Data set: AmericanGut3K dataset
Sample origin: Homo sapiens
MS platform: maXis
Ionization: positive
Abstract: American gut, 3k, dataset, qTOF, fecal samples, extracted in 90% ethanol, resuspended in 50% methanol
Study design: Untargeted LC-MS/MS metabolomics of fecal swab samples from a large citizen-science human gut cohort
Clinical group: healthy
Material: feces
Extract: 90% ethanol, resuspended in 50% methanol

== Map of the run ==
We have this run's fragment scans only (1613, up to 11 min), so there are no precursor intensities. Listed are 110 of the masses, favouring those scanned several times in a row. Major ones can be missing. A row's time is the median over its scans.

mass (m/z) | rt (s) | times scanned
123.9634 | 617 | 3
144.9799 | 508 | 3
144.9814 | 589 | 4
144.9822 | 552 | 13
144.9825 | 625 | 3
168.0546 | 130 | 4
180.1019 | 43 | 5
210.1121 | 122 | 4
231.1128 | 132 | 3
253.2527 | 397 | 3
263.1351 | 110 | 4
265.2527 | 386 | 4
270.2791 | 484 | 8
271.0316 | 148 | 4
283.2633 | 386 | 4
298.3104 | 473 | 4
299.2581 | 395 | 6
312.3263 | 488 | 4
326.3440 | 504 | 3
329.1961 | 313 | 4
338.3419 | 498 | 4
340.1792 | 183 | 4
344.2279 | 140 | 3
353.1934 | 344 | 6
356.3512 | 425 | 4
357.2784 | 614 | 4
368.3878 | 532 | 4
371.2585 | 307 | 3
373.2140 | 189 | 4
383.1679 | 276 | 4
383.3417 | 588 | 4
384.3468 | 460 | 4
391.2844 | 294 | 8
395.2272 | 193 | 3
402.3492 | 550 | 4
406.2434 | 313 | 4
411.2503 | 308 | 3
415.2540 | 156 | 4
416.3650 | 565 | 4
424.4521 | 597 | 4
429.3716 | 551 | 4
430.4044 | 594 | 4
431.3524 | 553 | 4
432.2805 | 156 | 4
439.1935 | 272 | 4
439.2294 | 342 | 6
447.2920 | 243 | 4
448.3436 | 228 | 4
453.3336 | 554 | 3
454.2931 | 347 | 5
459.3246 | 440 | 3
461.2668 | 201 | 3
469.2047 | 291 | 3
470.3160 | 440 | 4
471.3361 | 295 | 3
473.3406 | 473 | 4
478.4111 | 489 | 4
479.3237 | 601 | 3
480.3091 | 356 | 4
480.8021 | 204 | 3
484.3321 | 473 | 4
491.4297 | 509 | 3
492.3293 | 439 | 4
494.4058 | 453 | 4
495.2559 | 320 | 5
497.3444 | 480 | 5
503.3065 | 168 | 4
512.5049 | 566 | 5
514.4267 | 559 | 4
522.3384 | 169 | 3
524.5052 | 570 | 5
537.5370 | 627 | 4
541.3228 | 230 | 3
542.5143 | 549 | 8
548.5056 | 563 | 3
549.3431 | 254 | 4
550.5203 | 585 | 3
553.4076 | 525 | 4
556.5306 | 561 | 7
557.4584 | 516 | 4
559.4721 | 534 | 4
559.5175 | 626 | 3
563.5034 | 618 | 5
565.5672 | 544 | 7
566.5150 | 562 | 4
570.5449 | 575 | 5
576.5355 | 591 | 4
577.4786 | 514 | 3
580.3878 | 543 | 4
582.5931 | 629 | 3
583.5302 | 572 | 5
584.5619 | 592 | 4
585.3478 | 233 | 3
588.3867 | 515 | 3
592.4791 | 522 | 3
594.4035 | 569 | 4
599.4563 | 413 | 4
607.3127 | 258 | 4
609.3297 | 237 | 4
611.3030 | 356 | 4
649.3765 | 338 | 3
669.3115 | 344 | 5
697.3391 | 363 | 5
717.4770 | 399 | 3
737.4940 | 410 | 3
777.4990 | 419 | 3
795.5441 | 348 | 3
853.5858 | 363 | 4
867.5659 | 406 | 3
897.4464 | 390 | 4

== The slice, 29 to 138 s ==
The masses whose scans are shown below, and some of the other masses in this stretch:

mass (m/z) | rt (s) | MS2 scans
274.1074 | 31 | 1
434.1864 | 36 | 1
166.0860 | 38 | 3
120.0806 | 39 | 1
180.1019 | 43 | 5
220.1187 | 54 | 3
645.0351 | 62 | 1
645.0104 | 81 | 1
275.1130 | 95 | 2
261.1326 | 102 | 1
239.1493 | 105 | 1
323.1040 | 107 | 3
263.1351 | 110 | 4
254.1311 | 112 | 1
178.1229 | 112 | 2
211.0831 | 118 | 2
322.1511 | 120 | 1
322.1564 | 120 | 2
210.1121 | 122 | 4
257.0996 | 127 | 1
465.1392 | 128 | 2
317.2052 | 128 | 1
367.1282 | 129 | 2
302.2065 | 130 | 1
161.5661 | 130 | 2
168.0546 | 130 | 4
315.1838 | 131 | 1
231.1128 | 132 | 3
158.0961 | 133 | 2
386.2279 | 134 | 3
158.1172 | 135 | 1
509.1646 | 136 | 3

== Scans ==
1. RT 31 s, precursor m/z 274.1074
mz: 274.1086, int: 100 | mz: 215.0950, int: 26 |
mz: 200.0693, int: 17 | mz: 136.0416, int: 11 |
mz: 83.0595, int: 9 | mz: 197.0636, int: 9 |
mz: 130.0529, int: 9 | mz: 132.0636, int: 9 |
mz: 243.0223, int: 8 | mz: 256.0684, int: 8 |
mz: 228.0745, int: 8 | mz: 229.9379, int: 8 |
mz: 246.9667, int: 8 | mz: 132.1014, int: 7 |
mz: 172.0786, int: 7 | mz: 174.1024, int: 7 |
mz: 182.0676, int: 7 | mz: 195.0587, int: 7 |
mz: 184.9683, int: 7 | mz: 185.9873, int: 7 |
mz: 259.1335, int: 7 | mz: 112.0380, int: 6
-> Best ion formula, uncertain: C15H16NO4+.

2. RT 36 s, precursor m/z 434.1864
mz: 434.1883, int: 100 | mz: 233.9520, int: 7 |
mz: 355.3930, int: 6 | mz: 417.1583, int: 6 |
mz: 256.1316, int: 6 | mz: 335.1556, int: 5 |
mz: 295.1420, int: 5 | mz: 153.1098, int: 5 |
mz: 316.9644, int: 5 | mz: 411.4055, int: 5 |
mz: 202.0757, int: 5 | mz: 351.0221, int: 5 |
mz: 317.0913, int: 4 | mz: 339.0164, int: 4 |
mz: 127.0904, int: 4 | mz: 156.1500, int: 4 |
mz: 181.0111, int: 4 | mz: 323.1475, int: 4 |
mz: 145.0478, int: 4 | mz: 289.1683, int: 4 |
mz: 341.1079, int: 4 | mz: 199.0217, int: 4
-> Best ion formula, uncertain: C25H28N3O2S+. A better scan would help confirm this.

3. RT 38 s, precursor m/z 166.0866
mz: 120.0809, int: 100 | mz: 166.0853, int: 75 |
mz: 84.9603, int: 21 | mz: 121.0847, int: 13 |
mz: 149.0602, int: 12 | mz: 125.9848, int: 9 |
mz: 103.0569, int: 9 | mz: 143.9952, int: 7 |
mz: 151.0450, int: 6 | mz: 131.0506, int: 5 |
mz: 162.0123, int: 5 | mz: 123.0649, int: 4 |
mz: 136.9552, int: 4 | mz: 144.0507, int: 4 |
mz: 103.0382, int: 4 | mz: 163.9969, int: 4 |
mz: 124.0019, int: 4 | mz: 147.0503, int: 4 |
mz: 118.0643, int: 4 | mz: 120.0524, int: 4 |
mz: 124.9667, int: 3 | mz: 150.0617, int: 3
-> Phenylalanine, NC(Cc1ccccc1)C(=O)O; C9H11NO2, [M+H]+. No standard was run. Confidence 0.90. Likely class: Carboxylic acids and derivatives. A better scan would help confirm this.
Fragment ions:
166.0853 precursor
149.0602 C9H9O2+ loss of NH3
120.0809 C8H10N+ phenylalanine immonium
Ranked candidates for C9H11NO2 [M+H]+:
Phenylalanine, NC(Cc1ccccc1)C(=O)O, p=90%
none of these, p=10%

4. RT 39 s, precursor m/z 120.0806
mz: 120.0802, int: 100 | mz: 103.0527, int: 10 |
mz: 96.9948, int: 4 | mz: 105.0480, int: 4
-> The ion is C8H10N+. A better scan would help confirm this.

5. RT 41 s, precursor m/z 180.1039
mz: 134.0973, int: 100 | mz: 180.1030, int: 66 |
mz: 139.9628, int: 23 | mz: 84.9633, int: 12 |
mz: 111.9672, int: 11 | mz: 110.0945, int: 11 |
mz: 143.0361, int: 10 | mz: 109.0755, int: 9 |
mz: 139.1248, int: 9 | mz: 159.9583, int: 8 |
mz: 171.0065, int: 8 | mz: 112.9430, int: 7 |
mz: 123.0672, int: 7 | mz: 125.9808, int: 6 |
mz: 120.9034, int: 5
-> Mass differences fit CH2O2 to 134.0973. No formula scored well. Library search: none.

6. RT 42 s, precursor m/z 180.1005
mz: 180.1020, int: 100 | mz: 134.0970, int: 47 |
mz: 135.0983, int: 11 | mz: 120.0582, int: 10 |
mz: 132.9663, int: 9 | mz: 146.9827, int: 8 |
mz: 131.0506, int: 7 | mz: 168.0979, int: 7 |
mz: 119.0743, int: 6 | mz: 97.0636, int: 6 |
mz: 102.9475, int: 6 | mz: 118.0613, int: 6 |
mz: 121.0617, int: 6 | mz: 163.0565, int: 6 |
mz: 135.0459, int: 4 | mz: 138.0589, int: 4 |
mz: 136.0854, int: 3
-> Best ion formula, uncertain: C10H14NO2+. A better scan would help confirm this.

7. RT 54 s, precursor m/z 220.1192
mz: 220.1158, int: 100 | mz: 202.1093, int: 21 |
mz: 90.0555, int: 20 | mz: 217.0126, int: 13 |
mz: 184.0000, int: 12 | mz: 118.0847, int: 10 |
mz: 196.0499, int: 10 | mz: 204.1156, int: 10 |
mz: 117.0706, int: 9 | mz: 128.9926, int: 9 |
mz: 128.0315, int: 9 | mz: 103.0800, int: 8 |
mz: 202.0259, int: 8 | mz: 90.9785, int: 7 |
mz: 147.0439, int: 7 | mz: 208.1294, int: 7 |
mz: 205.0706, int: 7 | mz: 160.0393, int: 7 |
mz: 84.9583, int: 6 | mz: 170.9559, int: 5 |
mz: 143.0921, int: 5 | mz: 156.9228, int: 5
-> Mass differences fit H2O to 202.1093. Small ions: 90.0555 C3H8NO2+. No formula scored well. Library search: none.

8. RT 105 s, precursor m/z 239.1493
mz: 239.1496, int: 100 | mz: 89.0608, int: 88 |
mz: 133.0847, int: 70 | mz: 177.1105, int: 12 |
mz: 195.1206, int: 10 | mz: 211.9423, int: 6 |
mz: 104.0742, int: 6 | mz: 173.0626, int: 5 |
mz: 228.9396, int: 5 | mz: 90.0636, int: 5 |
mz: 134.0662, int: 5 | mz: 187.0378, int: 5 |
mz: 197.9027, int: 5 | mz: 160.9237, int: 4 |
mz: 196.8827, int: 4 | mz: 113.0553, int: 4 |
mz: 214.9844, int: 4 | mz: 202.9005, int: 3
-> The ion is C10H23O6+. A better scan would help confirm this.

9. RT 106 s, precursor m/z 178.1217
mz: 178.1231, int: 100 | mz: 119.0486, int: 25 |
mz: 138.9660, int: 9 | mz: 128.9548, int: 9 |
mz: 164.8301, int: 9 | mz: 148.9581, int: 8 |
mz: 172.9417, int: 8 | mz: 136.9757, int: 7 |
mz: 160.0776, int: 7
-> The ion is C11H16NO+. A better scan would help confirm this.

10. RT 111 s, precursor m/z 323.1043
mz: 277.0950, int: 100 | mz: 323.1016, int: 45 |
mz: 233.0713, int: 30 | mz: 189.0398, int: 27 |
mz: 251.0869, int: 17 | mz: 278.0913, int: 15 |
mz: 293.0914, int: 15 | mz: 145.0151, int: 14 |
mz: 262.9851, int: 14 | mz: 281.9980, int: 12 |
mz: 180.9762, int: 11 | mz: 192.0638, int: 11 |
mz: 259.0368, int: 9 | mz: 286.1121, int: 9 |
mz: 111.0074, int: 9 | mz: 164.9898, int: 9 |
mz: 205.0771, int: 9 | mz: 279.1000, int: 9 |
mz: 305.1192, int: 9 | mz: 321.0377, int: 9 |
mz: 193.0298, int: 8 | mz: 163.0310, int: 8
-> Ion C18H15N2O4+, likely [M+H]+ of C18H14N2O4; structure open. A better scan would help confirm this. Confidence 0.75.
Fragment ions:
323.1016 precursor
293.0914 C17H13N2O3+ loss of CH2O
277.0950 C17H13N2O2+ loss of CH2O2
233.0713 C15H9N2O+ loss of C3H6O3
111.0074 C5H3O3+

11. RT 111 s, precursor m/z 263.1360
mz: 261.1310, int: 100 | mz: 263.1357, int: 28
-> Best ion formula, uncertain: C12H20N2NaO3+. This ion alone may not settle the call.

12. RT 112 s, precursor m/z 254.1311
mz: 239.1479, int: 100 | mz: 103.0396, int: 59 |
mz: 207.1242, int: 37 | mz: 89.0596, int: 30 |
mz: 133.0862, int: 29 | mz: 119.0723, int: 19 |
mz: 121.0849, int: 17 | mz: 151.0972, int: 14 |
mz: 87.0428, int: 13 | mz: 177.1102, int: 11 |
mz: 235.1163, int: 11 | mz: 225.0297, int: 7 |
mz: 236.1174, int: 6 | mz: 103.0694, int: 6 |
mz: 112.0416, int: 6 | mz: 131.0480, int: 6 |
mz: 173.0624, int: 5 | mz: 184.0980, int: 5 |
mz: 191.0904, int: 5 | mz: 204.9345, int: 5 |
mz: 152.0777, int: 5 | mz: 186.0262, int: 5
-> No formula scored well. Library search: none.

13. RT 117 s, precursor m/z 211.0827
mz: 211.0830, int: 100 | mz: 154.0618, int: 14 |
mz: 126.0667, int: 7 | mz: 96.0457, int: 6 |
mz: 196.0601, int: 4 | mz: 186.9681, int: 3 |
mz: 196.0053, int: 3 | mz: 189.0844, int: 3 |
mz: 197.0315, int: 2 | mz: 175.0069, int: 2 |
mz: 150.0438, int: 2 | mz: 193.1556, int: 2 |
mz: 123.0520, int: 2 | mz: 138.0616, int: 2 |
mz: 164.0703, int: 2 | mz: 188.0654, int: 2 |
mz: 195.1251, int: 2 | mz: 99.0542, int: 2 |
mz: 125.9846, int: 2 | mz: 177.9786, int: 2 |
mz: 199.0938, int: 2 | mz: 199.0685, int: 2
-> The ion is C8H11N4O3+.

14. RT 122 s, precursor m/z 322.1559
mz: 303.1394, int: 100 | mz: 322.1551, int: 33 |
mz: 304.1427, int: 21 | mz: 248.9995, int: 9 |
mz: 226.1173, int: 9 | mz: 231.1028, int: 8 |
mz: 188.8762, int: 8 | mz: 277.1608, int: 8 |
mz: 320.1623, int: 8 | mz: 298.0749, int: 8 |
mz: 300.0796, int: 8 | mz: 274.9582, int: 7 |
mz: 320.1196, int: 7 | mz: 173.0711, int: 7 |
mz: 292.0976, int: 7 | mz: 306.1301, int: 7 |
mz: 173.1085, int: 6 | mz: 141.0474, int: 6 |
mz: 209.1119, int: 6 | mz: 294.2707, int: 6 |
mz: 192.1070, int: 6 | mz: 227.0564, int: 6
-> Best ion formula, uncertain: C19H20N3O2+. A better scan would help confirm this.

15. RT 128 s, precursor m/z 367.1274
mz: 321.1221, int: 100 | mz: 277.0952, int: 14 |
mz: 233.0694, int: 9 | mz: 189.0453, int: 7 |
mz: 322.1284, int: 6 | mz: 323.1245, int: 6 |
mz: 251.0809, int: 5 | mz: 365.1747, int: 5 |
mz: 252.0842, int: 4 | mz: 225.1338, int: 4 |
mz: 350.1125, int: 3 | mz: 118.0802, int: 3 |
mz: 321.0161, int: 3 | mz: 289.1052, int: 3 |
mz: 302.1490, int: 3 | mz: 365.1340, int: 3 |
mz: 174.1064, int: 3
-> Ion C20H19N2O5+, likely [M+H]+ of C20H18N2O5; structure open. A better scan would help confirm this. Confidence 0.73.
Fragment ions:
321.1221 C19H17N2O3+ loss of CH2O2
277.0952 C17H13N2O2+ loss of C3H6O3
251.0809 C15H11N2O2+
233.0694 C15H9N2O+

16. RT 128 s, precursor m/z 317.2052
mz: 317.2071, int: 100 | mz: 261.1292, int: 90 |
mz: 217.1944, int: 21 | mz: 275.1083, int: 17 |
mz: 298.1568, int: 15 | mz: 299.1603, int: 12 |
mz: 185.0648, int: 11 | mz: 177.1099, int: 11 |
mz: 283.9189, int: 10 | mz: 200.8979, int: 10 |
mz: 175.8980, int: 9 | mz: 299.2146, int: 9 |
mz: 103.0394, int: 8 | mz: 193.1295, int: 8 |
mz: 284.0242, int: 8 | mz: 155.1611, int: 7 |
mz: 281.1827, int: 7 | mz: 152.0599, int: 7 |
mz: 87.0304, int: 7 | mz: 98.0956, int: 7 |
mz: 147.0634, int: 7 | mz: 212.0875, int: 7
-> Small ions: 103.0394 C4H7O3+, 98.0956 C6H12N+. No formula scored well. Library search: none.

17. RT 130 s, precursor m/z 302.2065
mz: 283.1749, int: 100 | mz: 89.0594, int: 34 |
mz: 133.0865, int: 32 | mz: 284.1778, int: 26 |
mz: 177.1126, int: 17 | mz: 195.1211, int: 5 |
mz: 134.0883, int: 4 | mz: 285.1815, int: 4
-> Probably not a sample metabolite as such: magnesium adduct ion, MgC16H31O2Na+. Confidence 0.53.

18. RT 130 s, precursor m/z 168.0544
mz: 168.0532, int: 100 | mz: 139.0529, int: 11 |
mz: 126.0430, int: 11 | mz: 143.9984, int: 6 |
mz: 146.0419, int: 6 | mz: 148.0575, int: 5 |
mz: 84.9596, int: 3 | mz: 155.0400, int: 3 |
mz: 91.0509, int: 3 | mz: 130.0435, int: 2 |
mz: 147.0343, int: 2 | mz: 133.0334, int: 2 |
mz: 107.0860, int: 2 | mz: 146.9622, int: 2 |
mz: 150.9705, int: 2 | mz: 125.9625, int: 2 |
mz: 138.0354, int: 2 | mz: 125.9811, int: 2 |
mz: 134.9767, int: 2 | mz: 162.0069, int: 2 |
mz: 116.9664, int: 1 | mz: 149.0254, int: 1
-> Mass differences fit C2H2O to 126.0430. No formula scored well. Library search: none.

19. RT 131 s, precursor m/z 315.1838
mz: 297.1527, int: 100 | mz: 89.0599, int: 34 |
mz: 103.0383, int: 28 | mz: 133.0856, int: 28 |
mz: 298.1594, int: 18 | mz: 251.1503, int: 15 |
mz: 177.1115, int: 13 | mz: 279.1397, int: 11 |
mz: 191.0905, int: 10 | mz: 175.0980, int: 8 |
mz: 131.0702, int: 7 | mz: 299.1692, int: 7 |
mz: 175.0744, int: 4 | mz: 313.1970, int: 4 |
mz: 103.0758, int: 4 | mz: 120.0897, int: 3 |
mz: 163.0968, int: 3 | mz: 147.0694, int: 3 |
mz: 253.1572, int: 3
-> Probably not a sample metabolite as such: magnesium adduct ion, MgC15H31O3S+. Confidence 0.50.

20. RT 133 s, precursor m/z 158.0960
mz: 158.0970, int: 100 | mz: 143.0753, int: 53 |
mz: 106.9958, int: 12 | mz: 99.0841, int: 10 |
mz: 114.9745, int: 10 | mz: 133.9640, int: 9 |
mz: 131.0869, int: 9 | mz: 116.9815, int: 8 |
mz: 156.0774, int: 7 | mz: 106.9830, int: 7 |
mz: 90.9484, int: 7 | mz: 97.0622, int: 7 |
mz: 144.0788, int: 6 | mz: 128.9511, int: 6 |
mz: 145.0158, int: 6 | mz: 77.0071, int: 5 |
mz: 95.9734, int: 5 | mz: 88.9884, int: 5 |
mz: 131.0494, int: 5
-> Best ion formula, uncertain: C11H12N+. Possibly formed in the source.

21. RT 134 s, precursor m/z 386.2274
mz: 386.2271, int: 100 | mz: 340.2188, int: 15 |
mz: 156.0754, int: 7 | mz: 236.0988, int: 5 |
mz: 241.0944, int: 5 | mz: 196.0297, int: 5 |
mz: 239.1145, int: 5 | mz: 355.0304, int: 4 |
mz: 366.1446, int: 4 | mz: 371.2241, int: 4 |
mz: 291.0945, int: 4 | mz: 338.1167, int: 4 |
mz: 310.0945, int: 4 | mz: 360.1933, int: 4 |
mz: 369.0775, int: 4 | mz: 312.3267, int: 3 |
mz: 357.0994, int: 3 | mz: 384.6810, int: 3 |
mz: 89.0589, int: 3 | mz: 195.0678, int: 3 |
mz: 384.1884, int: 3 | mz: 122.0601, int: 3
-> Small ions: 122.0601 C7H8NO+, 89.0589 C4H9O2+. No formula scored well. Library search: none.

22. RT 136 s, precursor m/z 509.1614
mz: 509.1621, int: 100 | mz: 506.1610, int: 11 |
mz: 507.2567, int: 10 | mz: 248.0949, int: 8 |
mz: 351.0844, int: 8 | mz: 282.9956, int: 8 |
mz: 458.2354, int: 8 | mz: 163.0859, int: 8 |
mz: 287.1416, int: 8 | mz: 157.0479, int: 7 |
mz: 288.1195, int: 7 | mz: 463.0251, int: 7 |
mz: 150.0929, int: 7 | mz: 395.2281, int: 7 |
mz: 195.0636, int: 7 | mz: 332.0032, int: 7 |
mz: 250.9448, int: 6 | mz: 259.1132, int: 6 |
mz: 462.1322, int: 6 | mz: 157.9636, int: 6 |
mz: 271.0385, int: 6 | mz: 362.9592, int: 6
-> Best ion formula, uncertain: C22H30NaO12+. A better scan would help confirm this.

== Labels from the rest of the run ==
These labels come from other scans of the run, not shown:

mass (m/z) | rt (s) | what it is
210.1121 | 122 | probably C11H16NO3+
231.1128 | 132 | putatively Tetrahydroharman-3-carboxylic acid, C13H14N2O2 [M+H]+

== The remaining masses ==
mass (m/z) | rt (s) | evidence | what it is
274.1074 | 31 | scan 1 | tentatively C15H16NO4+
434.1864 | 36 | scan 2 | tentatively C25H28N3O2S+
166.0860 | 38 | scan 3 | likely Phenylalanine, C9H11NO2 [M+H]+
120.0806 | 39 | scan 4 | probably C8H10N+
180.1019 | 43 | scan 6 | tentatively C10H14NO2+
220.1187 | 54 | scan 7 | unassigned
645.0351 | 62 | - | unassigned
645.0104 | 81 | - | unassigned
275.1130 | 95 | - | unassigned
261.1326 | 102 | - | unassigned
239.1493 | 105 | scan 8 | probably C10H23O6+
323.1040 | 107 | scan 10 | probably C18H14N2O4 [M+H]+
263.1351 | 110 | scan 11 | tentatively C12H20N2NaO3+
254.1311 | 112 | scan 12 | unassigned
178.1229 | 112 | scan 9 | probably C11H16NO+
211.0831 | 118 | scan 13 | probably C8H11N4O3+
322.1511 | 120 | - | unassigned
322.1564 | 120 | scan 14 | tentatively C19H20N3O2+
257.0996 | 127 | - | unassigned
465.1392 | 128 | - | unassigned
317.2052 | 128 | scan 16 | unassigned
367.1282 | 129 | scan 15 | probably C20H18N2O5 [M+H]+
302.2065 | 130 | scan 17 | probably a magnesium adduct ion
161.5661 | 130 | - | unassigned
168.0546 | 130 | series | likely a PEG-type polymer or detergent, in a series 44.026 Da apart in neutral mass
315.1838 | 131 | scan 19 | probably a magnesium adduct ion
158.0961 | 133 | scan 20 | tentatively C11H12N+
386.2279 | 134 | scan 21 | unassigned
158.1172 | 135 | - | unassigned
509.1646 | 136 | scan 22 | tentatively C22H30NaO12+